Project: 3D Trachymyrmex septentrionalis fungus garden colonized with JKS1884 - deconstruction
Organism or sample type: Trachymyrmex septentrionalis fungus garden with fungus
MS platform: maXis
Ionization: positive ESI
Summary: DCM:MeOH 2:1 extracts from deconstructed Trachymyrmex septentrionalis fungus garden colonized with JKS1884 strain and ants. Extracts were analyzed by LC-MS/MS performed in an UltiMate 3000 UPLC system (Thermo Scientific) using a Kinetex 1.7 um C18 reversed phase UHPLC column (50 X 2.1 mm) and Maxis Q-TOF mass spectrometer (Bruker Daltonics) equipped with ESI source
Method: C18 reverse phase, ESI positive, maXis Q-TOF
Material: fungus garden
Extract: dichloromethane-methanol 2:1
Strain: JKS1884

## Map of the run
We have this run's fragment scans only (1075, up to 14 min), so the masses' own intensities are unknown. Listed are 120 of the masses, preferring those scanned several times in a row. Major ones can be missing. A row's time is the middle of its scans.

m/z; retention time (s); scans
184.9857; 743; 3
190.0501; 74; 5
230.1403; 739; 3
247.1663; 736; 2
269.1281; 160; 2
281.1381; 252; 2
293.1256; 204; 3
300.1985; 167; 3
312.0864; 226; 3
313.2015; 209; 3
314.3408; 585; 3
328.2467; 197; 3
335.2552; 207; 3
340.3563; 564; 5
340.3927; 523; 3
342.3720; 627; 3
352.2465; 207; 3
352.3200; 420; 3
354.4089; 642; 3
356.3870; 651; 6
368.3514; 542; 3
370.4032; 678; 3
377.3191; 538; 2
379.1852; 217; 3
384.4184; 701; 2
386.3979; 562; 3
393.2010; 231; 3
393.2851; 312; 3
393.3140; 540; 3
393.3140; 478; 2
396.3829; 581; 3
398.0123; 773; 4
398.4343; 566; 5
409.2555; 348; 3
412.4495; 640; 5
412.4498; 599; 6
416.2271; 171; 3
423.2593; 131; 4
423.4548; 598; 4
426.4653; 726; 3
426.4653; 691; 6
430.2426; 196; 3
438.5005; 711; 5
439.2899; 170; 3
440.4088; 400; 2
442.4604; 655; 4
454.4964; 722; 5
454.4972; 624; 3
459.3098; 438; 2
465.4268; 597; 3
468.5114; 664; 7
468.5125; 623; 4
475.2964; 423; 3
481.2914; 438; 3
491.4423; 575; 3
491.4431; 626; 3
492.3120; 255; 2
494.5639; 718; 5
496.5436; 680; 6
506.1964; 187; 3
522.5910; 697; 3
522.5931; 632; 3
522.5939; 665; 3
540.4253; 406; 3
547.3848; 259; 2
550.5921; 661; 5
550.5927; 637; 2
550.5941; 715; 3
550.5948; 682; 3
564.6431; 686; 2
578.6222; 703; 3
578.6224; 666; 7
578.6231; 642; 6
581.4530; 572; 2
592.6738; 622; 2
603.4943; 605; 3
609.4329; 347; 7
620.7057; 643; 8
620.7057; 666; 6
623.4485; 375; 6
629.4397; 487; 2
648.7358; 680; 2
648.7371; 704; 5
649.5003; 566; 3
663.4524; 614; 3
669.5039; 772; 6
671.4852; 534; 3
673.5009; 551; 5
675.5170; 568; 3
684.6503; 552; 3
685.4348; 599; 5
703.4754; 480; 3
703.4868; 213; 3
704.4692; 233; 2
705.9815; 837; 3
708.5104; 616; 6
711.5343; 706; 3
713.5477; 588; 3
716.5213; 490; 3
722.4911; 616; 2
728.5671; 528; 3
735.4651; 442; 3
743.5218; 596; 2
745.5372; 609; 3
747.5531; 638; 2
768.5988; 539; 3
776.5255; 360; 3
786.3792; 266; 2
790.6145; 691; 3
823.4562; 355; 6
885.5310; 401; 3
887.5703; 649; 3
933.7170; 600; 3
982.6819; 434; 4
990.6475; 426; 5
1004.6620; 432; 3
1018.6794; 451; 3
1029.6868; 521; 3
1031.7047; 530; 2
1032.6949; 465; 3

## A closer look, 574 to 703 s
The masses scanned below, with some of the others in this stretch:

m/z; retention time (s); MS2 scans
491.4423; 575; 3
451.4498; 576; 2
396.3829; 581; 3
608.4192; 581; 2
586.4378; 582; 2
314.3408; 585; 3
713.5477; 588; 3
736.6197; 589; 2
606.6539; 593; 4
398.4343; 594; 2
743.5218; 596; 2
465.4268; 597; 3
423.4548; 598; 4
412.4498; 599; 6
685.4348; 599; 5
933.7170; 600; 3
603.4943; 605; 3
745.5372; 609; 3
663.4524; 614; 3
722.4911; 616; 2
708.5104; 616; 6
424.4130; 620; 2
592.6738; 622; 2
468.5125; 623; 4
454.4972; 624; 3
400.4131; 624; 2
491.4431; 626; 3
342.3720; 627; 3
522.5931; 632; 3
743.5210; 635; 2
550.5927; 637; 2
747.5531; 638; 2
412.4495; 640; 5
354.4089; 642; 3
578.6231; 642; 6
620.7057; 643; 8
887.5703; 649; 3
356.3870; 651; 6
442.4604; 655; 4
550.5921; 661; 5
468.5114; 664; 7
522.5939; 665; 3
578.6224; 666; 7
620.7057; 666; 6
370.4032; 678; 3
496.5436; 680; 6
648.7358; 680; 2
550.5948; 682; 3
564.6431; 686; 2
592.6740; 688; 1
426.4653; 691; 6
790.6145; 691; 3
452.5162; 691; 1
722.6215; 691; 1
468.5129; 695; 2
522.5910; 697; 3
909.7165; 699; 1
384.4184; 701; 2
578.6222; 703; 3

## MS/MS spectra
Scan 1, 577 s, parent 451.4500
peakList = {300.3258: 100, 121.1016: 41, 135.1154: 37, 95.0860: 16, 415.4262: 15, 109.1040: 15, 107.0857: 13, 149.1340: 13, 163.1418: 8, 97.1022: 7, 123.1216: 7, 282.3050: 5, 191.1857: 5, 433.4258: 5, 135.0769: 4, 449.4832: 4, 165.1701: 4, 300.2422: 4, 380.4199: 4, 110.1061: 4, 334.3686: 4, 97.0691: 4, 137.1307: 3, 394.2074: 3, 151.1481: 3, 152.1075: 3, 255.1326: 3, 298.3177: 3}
Tentative composition C30H59O2+. A better scan would help confirm this. Some main peaks are unassigned, so the spectrum may be mixed.

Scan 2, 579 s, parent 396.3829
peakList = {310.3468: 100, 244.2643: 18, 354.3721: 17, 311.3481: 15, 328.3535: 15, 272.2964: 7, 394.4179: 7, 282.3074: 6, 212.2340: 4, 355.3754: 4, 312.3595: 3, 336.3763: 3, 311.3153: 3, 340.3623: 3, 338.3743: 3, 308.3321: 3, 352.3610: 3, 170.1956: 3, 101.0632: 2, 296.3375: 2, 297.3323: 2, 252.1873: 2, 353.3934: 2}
Tentative composition C25H50NO2+. A better scan would help confirm this. Confidence 0.82.
Fragment ions:
- 244.2643: C15H34NO+
- 272.2964: C17H38NO+
- 310.3468: C21H44N+
- 354.3721: C23H48NO+

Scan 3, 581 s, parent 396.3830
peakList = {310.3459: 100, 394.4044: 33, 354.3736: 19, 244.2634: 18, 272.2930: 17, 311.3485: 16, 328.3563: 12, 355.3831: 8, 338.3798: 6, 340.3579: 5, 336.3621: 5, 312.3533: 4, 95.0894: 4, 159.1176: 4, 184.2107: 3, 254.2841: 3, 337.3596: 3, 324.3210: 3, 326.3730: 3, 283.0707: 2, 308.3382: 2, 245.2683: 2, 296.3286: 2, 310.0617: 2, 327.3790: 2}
Tentative composition C25H50NO2+. Confidence 0.64.
Fragment ions:
- 244.2634: C15H34NO+
- 310.3459: C21H44N+
- 328.3563: C21H46NO+
- 336.3621: C23H46N+
- 338.3798: C23H48N+
- 340.3579: C22H46NO+
- 354.3736: C23H48NO+

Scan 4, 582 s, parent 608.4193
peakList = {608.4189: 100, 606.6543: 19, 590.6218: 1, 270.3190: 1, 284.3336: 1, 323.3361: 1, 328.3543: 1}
Tentative composition C36H60NNaO3P+. Another ion of the same compound would help confirm this.

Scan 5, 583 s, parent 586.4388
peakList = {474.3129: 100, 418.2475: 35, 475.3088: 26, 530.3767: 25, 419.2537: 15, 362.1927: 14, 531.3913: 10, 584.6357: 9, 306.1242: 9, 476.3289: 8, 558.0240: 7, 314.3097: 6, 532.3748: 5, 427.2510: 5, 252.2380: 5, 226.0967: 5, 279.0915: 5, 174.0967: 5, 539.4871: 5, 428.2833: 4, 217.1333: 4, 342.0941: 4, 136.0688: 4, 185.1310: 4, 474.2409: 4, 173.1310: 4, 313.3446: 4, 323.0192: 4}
Likely formula C36H60NO3P ([M+H]+, ion C36H61NO3P+). Confidence 0.77. Likely class: Benzene and substituted derivatives. A better scan would help confirm this.
Fragment ions:
- 306.1242: C16H21NO3P+
- 474.3129: C28H45NO3P+
- 476.3289: C28H47NO3P+
- 530.3767: C32H53NO3P+
Chance of each structure for C36H60NO3P [M+H]+:
- CCCCN(CCCC)P(=O)(Oc1ccc(C(C)(C)C)cc1C(C)(C)C)Oc1ccc(C(C)(C)C)cc1C(C)(C)C (in silico) 0.09
- CC(C)(C)c1cc(C(C)(C)C)c(OP(N)(=O)Oc2c(C(C)(C)C)cc(C(C)(C)C)cc2C(C)(C)C)c(C(C)(C)C)c1 (in silico) 0.03
- not listed 0.88

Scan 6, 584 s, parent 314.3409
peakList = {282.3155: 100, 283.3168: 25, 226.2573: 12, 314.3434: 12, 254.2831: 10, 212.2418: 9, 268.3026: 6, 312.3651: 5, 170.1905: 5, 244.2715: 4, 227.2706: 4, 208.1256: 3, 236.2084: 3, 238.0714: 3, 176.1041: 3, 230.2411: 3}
Candidate ion formulas, none certain: C20H44NO+ 0.15. Losses from the precursor: CH4O to 282.3155.

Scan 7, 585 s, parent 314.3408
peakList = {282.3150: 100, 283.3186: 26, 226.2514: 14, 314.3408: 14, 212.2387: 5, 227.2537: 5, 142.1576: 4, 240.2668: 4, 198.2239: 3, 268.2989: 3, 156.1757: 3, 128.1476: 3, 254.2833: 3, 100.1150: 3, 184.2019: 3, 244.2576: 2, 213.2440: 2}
Candidate ion formulas, none certain: C20H44NO+ 0.58. The first would be C20H43NO as [M+H]+. Under C20H44NO+: peaks explained: 282.3150 C19H40N+, 212.2387 C14H30N+. Losses from the precursor: CH4O to 282.3150.

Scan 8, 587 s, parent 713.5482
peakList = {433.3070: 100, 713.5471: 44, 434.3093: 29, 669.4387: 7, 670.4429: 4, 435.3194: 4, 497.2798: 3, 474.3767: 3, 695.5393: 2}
Tentative composition C46H74NaO4+. Confidence 0.63.
Fragment ions:
- 433.3070: C28H42NaO2+
- 713.5471: C46H74NaO4+ precursor

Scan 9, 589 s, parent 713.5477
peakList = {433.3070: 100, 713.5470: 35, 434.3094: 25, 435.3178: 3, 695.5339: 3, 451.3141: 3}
Tentative composition C46H74NaO4+. Confidence 0.63. Likely class: Steroids and steroid derivatives.
Fragment ions:
- 433.3070: C28H42NaO2+
- 713.5470: C46H74NaO4+ precursor

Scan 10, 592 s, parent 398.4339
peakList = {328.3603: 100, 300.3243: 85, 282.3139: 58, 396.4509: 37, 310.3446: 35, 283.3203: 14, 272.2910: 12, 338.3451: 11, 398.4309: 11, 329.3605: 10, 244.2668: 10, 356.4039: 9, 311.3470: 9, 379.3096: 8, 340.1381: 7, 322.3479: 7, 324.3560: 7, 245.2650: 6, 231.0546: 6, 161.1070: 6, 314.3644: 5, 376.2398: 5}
Tentative composition C26H56NO+. A better scan would help confirm this.

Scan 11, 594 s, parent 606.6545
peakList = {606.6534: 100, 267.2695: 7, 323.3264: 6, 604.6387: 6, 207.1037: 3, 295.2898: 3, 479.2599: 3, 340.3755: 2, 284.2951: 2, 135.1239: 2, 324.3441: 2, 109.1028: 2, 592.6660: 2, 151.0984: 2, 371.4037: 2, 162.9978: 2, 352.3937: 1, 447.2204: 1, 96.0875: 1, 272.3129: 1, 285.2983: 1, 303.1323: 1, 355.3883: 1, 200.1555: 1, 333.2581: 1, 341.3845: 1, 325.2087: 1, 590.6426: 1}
Likely siloxane background ion. A better scan would help confirm this. Confidence 0.93.

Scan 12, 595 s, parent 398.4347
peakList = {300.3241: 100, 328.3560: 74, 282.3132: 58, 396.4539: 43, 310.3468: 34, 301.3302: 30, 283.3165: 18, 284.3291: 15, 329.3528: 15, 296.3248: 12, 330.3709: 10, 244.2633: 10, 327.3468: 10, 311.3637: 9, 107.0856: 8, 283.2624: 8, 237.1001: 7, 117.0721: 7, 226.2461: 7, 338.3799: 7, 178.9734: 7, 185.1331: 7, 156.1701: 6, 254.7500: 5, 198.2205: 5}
Tentative composition C26H56NO+. A better scan would help confirm this.

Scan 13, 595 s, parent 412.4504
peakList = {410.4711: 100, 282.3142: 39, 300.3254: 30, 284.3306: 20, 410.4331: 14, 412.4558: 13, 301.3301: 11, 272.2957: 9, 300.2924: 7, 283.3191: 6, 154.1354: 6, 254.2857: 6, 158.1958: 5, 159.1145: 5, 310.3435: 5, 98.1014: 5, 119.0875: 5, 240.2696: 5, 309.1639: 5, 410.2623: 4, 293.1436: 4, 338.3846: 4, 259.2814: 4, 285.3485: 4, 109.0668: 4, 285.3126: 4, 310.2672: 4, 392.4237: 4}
Tentative composition C27H58NO+. A better scan would help confirm this.

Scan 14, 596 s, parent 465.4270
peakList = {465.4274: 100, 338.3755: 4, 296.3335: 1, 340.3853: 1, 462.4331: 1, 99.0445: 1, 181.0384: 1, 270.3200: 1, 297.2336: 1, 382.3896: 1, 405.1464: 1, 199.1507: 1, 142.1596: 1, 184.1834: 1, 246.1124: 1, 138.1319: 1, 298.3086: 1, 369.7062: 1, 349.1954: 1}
Fragments with one fitting formula: 142.1596 C9H20N+, 99.0445 C5H7O2+.

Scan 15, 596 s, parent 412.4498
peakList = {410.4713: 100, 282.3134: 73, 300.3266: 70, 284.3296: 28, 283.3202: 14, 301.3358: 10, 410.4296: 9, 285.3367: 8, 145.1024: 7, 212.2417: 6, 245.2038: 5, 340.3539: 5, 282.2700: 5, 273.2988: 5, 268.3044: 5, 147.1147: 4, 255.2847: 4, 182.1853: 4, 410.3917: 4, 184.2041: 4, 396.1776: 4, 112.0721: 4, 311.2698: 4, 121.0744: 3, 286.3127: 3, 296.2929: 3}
Composition C27H58NO+; not identified further. A better scan would help confirm this.

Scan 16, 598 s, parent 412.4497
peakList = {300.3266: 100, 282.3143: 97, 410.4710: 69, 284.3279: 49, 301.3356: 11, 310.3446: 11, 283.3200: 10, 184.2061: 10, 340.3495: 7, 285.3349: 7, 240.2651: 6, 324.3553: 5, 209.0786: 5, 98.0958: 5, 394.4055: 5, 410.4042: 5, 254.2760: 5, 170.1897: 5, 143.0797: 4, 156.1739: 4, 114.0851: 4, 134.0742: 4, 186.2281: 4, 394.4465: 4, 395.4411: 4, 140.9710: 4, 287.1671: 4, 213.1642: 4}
Composition C27H58NO+; not identified further. A better scan would help confirm this.

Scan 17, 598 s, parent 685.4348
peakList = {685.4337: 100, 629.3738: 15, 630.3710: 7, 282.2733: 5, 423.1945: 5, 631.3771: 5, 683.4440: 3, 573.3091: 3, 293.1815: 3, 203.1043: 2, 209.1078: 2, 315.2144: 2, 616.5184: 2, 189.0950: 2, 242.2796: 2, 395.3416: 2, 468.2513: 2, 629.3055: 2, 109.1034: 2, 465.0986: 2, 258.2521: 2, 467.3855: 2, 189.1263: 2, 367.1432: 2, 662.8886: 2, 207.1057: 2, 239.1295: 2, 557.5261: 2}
Losses from the precursor: C4H8 to 629.3738.

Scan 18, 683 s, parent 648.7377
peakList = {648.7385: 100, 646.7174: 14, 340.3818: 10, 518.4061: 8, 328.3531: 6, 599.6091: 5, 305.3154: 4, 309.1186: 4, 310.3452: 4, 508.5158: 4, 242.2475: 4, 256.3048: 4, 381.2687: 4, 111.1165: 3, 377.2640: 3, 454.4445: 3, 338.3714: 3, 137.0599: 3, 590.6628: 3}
Tentative composition C45H94N+. A better scan would help confirm this.

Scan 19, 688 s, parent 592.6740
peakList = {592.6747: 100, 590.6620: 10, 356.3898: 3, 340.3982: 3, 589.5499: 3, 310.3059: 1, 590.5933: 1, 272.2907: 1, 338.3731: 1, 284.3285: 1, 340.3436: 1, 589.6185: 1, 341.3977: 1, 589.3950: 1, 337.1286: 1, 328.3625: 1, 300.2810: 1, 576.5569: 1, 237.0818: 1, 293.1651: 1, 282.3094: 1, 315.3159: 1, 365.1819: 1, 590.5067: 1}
Tentative composition C41H86N+.

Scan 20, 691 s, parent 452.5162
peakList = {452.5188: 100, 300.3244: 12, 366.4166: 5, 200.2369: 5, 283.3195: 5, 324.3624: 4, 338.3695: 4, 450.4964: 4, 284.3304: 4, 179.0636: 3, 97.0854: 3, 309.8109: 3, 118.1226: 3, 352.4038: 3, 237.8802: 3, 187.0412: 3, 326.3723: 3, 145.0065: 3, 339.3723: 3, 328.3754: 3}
Tentative composition C31H66N+. A better scan would help confirm this.

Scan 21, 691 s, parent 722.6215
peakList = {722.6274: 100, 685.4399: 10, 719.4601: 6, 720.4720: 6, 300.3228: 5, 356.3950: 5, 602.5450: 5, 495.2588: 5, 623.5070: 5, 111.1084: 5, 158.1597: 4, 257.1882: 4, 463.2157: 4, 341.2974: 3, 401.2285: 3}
Tentative composition C42H85NNaO6+. Another ion of the same compound would help confirm this.

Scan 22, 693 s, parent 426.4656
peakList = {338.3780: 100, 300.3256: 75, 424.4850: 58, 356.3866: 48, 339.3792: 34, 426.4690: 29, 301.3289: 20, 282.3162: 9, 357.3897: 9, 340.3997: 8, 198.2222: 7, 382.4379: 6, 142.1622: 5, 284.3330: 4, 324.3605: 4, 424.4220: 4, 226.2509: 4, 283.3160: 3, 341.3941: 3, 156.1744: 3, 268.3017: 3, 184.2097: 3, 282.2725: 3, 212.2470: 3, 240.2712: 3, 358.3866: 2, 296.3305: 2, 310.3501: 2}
Tentative composition C28H60NO+. A better scan would help confirm this. Confidence 0.81.
Fragment ions:
- 198.2222: C13H28N+
- 282.3162: C19H40N+
- 284.3330: C19H42N+
- 300.3256: C19H42NO+
- 338.3780: C23H48N+
- 426.4690: C28H60NO+ precursor

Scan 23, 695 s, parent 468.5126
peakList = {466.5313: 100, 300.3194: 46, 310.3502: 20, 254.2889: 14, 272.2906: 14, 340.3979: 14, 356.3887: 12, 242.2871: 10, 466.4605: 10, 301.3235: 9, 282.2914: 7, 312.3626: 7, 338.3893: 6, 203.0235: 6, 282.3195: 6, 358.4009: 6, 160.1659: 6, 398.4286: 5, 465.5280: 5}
Tentative composition C31H66NO+. A better scan would help confirm this. Some main peaks are unassigned, so the spectrum may be mixed.

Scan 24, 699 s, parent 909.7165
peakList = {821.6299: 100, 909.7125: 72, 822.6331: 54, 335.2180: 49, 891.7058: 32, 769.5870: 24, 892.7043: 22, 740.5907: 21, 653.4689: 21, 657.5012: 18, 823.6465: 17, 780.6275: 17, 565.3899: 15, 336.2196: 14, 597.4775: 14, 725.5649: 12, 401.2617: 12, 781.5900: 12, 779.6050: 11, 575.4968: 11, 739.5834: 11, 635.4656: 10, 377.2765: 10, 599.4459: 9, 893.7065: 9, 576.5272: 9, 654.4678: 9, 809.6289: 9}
Tentative composition C55H98NaO8+.
Fragment ions:
- 335.2180: C18H32NaO4+
- 565.3899: C34H54NaO5+
- 635.4656: C39H64NaO5+
- 739.5834: C45H80NaO6+
- 740.5907: C45H81NaO6+•
- 780.6275: C48H85NaO6+•
- 809.6289: C49H86NaO7+
- 821.6299: C50H86NaO7+
- 822.6331: C50H87NaO7+•
- 891.7058: C55H96NaO7+
- 909.7125: C55H98NaO8+ precursor

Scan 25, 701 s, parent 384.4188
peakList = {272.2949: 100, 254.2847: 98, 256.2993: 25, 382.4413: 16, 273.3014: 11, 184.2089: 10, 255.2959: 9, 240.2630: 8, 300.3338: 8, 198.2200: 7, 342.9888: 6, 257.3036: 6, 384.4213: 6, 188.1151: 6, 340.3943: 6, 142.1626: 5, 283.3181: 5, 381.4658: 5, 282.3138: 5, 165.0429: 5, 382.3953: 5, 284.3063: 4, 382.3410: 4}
Tentative composition C25H54NO+. Confidence 0.57.
Fragment ions:
- 254.2847: C17H36N+
- 256.2993: C17H38N+
- 272.2949: C17H38NO+
- 340.3943: C23H50N+
- 384.4213: C25H54NO+ precursor

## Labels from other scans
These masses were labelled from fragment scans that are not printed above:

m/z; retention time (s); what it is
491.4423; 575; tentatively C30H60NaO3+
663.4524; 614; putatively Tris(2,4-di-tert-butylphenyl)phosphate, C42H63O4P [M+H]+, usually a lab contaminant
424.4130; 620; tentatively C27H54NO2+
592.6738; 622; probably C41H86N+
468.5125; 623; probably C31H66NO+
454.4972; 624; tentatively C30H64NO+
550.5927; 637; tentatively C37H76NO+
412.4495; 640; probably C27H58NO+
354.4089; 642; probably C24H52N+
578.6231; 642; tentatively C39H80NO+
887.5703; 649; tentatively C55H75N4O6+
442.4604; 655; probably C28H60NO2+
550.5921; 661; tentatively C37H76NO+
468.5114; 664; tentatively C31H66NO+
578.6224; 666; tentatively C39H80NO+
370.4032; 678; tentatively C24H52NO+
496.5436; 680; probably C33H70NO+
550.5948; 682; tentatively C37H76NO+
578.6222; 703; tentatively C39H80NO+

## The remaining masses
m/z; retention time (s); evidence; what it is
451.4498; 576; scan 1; tentatively C30H59O2+ (the spectrum may be mixed)
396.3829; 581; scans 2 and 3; tentatively C25H50NO2+
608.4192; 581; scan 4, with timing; probably [M+Na]+ of the molecule that gives 586.4378 (C36H60NO3P)
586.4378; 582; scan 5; probably C36H60NO3P [M+H]+
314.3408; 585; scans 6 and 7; unassigned
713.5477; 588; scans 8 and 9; tentatively C46H74NaO4+
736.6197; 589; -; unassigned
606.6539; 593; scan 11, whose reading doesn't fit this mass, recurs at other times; unassigned (perhaps background, or a peak's tail)
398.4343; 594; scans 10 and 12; tentatively C26H56NO+
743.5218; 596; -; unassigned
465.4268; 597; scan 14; unassigned
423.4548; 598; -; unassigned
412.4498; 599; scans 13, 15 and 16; tentatively C27H58NO+
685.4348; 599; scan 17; unassigned
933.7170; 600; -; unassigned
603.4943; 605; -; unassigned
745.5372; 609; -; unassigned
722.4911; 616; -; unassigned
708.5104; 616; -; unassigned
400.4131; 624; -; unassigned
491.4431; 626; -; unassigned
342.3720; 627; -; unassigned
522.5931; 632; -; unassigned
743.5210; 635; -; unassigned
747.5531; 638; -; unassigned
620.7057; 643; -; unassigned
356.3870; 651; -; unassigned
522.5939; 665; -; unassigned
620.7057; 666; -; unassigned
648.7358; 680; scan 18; tentatively C45H94N+
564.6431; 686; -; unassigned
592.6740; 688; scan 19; tentatively C41H86N+
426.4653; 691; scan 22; tentatively C28H60NO+
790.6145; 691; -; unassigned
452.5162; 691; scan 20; tentatively C31H66N+
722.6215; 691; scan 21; tentatively C42H85NNaO6+
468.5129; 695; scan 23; tentatively C31H66NO+ (the spectrum may be mixed)
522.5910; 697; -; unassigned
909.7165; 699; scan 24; tentatively C55H98NaO8+
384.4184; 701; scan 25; tentatively C25H54NO+

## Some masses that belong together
- At 582 s, 2 masses probably come from one molecule, C36H60NO3P: 586.4378 [M+H]+ and 608.4192 [M+Na]+.